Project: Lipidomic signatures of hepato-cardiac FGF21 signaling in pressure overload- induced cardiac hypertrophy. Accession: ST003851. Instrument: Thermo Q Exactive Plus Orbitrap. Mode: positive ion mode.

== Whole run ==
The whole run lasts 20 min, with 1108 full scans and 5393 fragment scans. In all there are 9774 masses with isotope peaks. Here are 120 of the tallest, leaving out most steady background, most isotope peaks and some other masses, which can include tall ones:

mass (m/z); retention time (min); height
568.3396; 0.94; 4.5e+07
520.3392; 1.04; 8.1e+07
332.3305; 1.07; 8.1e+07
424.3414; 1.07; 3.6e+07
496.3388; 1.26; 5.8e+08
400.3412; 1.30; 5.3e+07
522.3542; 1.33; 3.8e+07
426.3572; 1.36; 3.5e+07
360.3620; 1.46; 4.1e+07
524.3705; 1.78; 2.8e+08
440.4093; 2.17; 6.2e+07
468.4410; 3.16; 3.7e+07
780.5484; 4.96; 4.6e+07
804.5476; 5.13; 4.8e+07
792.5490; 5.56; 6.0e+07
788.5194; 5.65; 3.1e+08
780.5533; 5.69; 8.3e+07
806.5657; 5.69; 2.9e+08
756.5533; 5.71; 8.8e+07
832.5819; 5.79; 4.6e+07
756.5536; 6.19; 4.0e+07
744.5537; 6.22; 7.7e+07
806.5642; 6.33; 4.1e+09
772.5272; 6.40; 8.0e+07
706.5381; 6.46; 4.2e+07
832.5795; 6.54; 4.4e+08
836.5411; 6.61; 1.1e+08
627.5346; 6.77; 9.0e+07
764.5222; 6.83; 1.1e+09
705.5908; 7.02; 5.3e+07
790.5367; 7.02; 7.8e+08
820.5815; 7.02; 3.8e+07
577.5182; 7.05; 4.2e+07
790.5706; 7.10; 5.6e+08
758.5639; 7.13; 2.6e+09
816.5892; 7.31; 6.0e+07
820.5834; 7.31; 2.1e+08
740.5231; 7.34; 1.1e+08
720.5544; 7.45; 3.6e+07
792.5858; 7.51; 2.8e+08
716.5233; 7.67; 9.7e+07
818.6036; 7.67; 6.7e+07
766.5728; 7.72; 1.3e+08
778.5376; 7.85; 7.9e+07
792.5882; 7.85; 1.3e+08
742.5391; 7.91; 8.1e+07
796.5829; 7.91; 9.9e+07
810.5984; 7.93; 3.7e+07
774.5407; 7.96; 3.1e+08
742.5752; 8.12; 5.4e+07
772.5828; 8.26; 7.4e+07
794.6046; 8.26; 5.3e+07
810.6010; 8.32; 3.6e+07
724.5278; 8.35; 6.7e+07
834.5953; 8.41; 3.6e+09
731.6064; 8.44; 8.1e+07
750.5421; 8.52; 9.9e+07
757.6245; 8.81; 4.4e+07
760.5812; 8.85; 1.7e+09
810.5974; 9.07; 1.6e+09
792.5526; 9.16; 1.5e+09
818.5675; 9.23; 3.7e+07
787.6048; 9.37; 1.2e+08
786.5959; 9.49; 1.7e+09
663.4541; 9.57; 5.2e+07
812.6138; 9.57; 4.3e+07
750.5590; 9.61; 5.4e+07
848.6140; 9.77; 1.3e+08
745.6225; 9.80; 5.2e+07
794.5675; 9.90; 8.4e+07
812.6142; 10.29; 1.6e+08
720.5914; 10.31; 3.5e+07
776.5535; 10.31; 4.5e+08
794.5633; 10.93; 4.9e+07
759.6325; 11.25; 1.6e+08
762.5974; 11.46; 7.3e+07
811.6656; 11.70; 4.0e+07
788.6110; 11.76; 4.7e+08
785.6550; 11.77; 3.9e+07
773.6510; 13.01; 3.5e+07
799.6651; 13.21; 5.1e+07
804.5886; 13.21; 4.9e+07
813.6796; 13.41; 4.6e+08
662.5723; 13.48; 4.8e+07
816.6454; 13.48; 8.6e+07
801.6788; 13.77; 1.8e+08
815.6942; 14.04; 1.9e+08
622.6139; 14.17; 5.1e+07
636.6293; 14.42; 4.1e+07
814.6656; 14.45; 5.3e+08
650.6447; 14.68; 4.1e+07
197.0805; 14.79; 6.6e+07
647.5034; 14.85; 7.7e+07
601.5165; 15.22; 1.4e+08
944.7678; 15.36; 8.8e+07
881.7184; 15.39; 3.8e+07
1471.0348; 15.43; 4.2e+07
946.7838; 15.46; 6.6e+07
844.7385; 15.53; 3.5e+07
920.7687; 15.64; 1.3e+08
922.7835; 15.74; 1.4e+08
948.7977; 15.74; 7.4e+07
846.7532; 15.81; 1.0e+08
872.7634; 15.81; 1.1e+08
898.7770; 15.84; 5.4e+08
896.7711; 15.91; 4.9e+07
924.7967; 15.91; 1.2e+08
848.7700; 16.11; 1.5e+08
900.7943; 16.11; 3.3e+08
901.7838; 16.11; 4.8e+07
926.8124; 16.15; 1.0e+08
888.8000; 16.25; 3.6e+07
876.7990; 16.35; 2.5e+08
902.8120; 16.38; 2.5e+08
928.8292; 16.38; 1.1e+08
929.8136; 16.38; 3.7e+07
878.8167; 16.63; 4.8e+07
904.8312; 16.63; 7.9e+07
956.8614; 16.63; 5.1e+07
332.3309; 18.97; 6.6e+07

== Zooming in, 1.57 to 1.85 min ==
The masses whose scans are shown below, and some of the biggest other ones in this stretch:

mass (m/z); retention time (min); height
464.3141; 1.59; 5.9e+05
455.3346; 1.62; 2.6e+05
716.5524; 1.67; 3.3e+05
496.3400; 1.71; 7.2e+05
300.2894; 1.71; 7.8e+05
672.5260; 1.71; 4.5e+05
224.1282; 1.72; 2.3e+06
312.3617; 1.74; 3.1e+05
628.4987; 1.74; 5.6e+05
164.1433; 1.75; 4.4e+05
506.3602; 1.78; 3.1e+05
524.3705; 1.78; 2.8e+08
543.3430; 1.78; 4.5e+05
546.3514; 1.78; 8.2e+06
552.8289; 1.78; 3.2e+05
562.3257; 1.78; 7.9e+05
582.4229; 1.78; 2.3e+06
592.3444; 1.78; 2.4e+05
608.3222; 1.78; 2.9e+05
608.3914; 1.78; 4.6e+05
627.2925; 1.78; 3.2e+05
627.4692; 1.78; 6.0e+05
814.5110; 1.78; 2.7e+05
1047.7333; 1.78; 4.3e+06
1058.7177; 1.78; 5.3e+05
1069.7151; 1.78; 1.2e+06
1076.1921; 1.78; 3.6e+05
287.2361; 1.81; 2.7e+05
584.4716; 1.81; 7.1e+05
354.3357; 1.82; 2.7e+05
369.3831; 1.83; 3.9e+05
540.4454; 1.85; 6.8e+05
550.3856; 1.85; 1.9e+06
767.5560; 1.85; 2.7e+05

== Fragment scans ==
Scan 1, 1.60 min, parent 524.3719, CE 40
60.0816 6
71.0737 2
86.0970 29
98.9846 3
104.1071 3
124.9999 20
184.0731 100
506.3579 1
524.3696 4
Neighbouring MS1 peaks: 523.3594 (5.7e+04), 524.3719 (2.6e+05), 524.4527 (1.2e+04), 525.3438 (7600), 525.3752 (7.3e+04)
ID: LPC 18:0, C26H54NO7P, [M+H]+; lysophosphatidylcholine by its class-specific fragments.
Fragment ions:
  60.0816 = C3H10N+
  86.0970 = C5H12N+
  124.9999 = C2H6O4P+
  524.3696 = precursor

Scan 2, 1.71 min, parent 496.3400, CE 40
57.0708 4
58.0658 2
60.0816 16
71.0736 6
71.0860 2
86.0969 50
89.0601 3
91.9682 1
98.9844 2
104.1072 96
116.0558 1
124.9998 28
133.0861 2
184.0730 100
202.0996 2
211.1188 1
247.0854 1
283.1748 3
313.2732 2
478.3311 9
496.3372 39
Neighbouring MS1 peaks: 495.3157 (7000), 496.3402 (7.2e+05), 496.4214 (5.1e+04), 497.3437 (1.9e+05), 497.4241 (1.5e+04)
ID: LPC 16:0, C24H50NO7P, [M+H]+; lysophosphatidylcholine by its class-specific fragments.
Fragment ions:
  57.0708 = C4H9+
  60.0816 = C3H10N+
  86.0969 = C5H12N+
  104.1072 = C5H14NO+
  124.9998 = C2H6O4P+
  478.3311 = C24H49NO6P+
  496.3372 = precursor

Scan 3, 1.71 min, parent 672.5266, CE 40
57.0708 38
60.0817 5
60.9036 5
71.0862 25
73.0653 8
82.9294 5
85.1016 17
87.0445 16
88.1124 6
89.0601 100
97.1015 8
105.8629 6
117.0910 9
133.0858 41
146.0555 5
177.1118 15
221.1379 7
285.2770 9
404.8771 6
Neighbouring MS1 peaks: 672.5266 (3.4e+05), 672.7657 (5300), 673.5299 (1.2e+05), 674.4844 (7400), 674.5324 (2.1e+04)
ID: [M+NH4]+ of C34H70O11; a weak lead is CCCCCCCCCCCCCCOCCOCCOCCOCCOCCOCCOCCOCCOCCOCCO or something close to it. Likely class: Organooxygen compounds.
Fragment ions:
  57.0708 = C4H9+
  71.0862 = C5H11+
  73.0653 = C4H9O+
  85.1016 = C6H13+
  87.0445 = C4H7O2+
  89.0601 = C4H9O2+
  97.1015 = C7H13+
  117.0910 = C6H13O2+
  133.0858 = C6H13O3+
  177.1118 = C8H17O4+
  221.1379 = C10H21O5+

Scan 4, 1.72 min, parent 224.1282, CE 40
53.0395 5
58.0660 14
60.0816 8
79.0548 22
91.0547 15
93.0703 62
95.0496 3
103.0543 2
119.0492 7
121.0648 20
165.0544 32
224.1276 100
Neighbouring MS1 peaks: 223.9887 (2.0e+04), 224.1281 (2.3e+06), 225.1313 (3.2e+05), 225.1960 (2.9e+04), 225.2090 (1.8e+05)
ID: Ion formula C12H18NO3+; adduct and structure open.
Fragment ions:
  53.0395 = C4H5+
  58.0660 = C3H8N+
  60.0816 = C3H10N+
  79.0548 = C6H7+
  91.0547 = C7H7+
  93.0703 = C7H9+
  95.0496 = C6H7O+
  119.0492 = C8H7O+
  121.0648 = C8H9O+
  165.0544 = C9H9O3+
  224.1276 = precursor
Possible structures for C12H18NO3 [M]+ (probability):
  10% tyrosine betaine, C[N+](C)(C)C(Cc1ccc(O)cc1)C(=O)O
  5% C[N+](C)(C)CC(OC(=O)O)c1ccccc1 (in silico)
  85% none of these

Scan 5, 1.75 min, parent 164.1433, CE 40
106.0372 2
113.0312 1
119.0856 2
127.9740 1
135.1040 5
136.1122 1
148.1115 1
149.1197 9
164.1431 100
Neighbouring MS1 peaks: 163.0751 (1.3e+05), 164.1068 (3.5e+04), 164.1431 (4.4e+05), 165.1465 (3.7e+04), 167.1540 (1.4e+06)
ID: Likely formula C11H17N ([M+H]+, ion C11H18N+).
Fragment ions:
  119.0856 = C9H11+
  135.1040 = C9H13N+•
  136.1122 = C9H14N+
  148.1115 = C10H14N+
  149.1197 = C10H15N+•
  164.1431 = precursor

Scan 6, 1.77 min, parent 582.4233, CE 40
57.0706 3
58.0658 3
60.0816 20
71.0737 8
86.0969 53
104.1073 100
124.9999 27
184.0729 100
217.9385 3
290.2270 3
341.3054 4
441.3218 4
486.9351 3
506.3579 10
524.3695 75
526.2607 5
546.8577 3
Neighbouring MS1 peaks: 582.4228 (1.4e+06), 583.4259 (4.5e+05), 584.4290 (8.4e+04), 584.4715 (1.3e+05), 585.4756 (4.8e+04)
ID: Low-mass fragments fit 104.1073 C5H14NO+, 86.0969 C5H12N+, 60.0816 C3H10N+. Often a marker: 104.1073 (choline); isomers are possible. No formula scored well. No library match.

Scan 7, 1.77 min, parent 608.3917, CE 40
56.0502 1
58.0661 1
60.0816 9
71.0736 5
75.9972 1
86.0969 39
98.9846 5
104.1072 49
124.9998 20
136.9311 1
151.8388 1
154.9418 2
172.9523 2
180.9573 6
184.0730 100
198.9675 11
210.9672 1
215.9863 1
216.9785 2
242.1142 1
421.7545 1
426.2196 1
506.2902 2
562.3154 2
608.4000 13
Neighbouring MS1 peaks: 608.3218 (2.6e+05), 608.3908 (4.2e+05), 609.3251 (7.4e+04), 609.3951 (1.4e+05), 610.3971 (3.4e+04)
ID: A weak lead: PC 22:1;O, C30H58NO9P, [M+H]+.
Fragment ions:
  60.0816 = C3H10N+
  86.0969 = C5H12N+
  98.9846 = H4O4P+
  104.1072 = C5H14NO+
  124.9998 = C2H6O4P+
  608.4000 = precursor

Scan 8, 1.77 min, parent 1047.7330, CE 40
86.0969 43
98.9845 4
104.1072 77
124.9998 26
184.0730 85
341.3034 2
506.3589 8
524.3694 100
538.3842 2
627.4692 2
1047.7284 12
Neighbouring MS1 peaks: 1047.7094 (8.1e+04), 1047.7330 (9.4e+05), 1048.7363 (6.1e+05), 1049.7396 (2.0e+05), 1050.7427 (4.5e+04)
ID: Elutes with scan 1, and the two masses fit one molecule, C26H54NO7P, as [M+H]+ there and [2M+H]+ here. So this ion is probably C52H109N2O14P2+.
Fragment ions:
  86.0969 = C5H12N+
  98.9845 = H4O4P+
  104.1072 = C5H14NO+
  124.9998 = C2H6O4P+
  1047.7284 = precursor

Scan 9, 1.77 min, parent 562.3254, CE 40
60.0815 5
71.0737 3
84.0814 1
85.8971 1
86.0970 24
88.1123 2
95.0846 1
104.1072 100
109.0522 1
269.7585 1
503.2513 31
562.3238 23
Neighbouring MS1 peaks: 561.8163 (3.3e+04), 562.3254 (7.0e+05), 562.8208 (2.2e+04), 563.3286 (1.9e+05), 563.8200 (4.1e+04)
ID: Appears at about the same time as scan 1, and together they fit one molecule, C26H54NO7P, as [M+H]+ there and [M+K]+ here. A weak lead: LPC 18:0, C26H54NO7P, [M+K]+.
Fragment ions:
  60.0815 = C3H10N+
  86.0970 = C5H12N+
  104.1072 = C5H14NO+
  562.3238 = precursor

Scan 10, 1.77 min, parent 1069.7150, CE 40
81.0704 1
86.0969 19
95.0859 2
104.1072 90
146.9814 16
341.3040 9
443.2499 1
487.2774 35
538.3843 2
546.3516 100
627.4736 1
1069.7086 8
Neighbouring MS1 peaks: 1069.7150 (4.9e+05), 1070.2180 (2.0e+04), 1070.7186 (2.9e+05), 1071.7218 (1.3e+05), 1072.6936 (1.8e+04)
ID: Appears at about the same time as scan 1, and together they fit one molecule, C26H54NO7P, as [M+H]+ there and [2M+Na]+ here. So this ion is probably C52H108N2NaO14P2+.
Fragment ions:
  86.0969 = C5H12N+
  104.1072 = C5H14NO+
  341.3040 = C21H41O3+
  1069.7086 = precursor

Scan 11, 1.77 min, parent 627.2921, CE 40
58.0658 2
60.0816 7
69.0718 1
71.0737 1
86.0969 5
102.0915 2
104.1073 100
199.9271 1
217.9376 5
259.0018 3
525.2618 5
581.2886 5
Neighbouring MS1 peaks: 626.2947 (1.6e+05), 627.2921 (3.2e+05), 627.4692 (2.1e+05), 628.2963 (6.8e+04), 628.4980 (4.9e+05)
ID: Low-mass fragments fit 104.1073 C5H14NO+, 86.0969 C5H12N+, 60.0816 C3H10N+. Often a marker: 104.1073 (choline); isomers are possible. No formula scored well. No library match.

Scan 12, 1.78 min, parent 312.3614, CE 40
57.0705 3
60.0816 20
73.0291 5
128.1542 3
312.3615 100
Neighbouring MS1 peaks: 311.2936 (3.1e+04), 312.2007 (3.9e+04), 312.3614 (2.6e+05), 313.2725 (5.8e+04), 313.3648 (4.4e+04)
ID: [M]+ of C21H46N; a weak lead is trimethyl(octadecyl)azanium, CCCCCCCCCCCCCCCCCC[N+](C)(C)C or something close to it. Likely class: Organonitrogen compounds.
Fragment ions:
  57.0705 = C4H9+
  60.0816 = C3H10N+
  312.3615 = precursor

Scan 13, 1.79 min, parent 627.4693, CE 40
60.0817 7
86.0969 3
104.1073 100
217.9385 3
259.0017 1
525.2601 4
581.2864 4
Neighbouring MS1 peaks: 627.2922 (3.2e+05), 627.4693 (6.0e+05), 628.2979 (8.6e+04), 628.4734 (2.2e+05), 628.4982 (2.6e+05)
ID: Low-mass fragments fit 104.1073 C5H14NO+, 60.0817 C3H10N+. Often a marker: 104.1073 (choline); isomers are possible. No formula scored well. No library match.

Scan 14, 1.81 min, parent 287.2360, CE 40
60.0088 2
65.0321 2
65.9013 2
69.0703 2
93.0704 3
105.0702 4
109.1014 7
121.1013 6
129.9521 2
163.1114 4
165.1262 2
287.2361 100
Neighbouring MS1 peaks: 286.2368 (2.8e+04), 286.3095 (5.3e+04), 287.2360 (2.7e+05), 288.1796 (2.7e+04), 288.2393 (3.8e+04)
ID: Ion formula probably C20H31O+. Likely class: Prenol lipids.
Fragment ions:
  69.0703 = C5H9+
  93.0704 = C7H9+
  105.0702 = C8H9+
  109.1014 = C8H13+
  121.1013 = C9H13+
  163.1114 = C11H15O+
  287.2361 = precursor
Possible structures (probability):
  17% C=CC1(C)CCC2C(=CC(=O)C3C(C)(C)CCCC23C)C1 as [M+H]+
  5% C=CC1(C)C=C2C(=O)CC3C(C)(C)CCCC3(C)C2CC1 as [M+H]+
  3% sartone A, CC1=CC(=O)CC(C)=CCCC(C)(O)C=CC(C(C)C)CC1 as [M+H-H2O]+
  75% none of these

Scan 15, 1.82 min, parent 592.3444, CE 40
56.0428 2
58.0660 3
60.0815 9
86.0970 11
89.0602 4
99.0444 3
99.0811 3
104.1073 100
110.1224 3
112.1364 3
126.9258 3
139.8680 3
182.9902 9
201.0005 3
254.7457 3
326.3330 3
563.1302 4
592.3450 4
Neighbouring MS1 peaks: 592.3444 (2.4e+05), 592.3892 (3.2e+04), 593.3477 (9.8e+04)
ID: Low-mass fragments fit 104.1073 C5H14NO+, 86.0970 C5H12N+, 60.0815 C3H10N+. Often a marker: 104.1073 (choline); isomers are possible. No formula scored well. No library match.

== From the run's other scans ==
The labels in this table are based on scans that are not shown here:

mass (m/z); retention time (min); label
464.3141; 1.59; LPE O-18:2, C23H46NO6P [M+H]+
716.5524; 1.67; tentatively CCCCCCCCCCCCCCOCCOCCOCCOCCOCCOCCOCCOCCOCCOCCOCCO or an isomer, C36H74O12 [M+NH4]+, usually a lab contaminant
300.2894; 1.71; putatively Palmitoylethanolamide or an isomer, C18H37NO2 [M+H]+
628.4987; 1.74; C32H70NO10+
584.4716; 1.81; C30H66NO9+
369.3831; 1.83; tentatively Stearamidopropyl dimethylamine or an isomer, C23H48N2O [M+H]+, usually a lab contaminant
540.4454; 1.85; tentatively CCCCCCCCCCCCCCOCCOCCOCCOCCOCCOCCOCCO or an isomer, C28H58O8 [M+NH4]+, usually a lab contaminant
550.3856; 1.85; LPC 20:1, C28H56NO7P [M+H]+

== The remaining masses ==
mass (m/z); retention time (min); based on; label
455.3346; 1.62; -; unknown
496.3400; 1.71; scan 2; LPC 16:0, C24H50NO7P [M+H]+
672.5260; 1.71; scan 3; tentatively CCCCCCCCCCCCCCOCCOCCOCCOCCOCCOCCOCCOCCOCCOCCO or an isomer, C34H70O11 [M+NH4]+, usually a lab contaminant
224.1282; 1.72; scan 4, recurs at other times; C12H18NO3+ (perhaps background, or a peak's tail)
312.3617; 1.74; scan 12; tentatively trimethyl(octadecyl)azanium or an isomer, C21H46N [M]+, usually a lab contaminant
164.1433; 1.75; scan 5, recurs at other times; probably C11H17N [M+H]+ (perhaps background, or a peak's tail)
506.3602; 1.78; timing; probably [M+H-H2O]+ of the molecule that gives 524.3705 (LPC 18:0)
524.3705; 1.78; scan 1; LPC 18:0, C26H54NO7P [M+H]+
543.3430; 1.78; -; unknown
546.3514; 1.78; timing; probably [M+Na]+ of the molecule that gives 524.3705 (LPC 18:0)
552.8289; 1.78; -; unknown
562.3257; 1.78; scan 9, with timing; probably [M+K]+ of the molecule that gives 524.3705 (LPC 18:0)
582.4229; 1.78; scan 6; unknown
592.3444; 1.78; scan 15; unknown
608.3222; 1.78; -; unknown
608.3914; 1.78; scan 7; tentatively PC 22:1;O, C30H58NO9P [M+H]+
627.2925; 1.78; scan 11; unknown
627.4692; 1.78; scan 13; unknown
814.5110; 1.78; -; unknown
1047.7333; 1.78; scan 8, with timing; probably [2M+H]+ of the molecule that gives 524.3705 (LPC 18:0)
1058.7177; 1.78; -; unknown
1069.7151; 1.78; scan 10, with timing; probably [2M+Na]+ of the molecule that gives 524.3705 (LPC 18:0)
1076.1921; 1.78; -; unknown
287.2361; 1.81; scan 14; tentatively C20H31O+
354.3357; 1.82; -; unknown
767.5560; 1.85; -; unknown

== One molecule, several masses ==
- At 1.78 min, 6 masses probably come from one molecule, LPC 18:0 (C26H54NO7P): 524.3705 [M+H]+, 546.3514 [M+Na]+, 562.3257 [M+K]+, 506.3602 [M+H-H2O]+, 1047.7333 [2M+H]+ and 1069.7151 [2M+Na]+.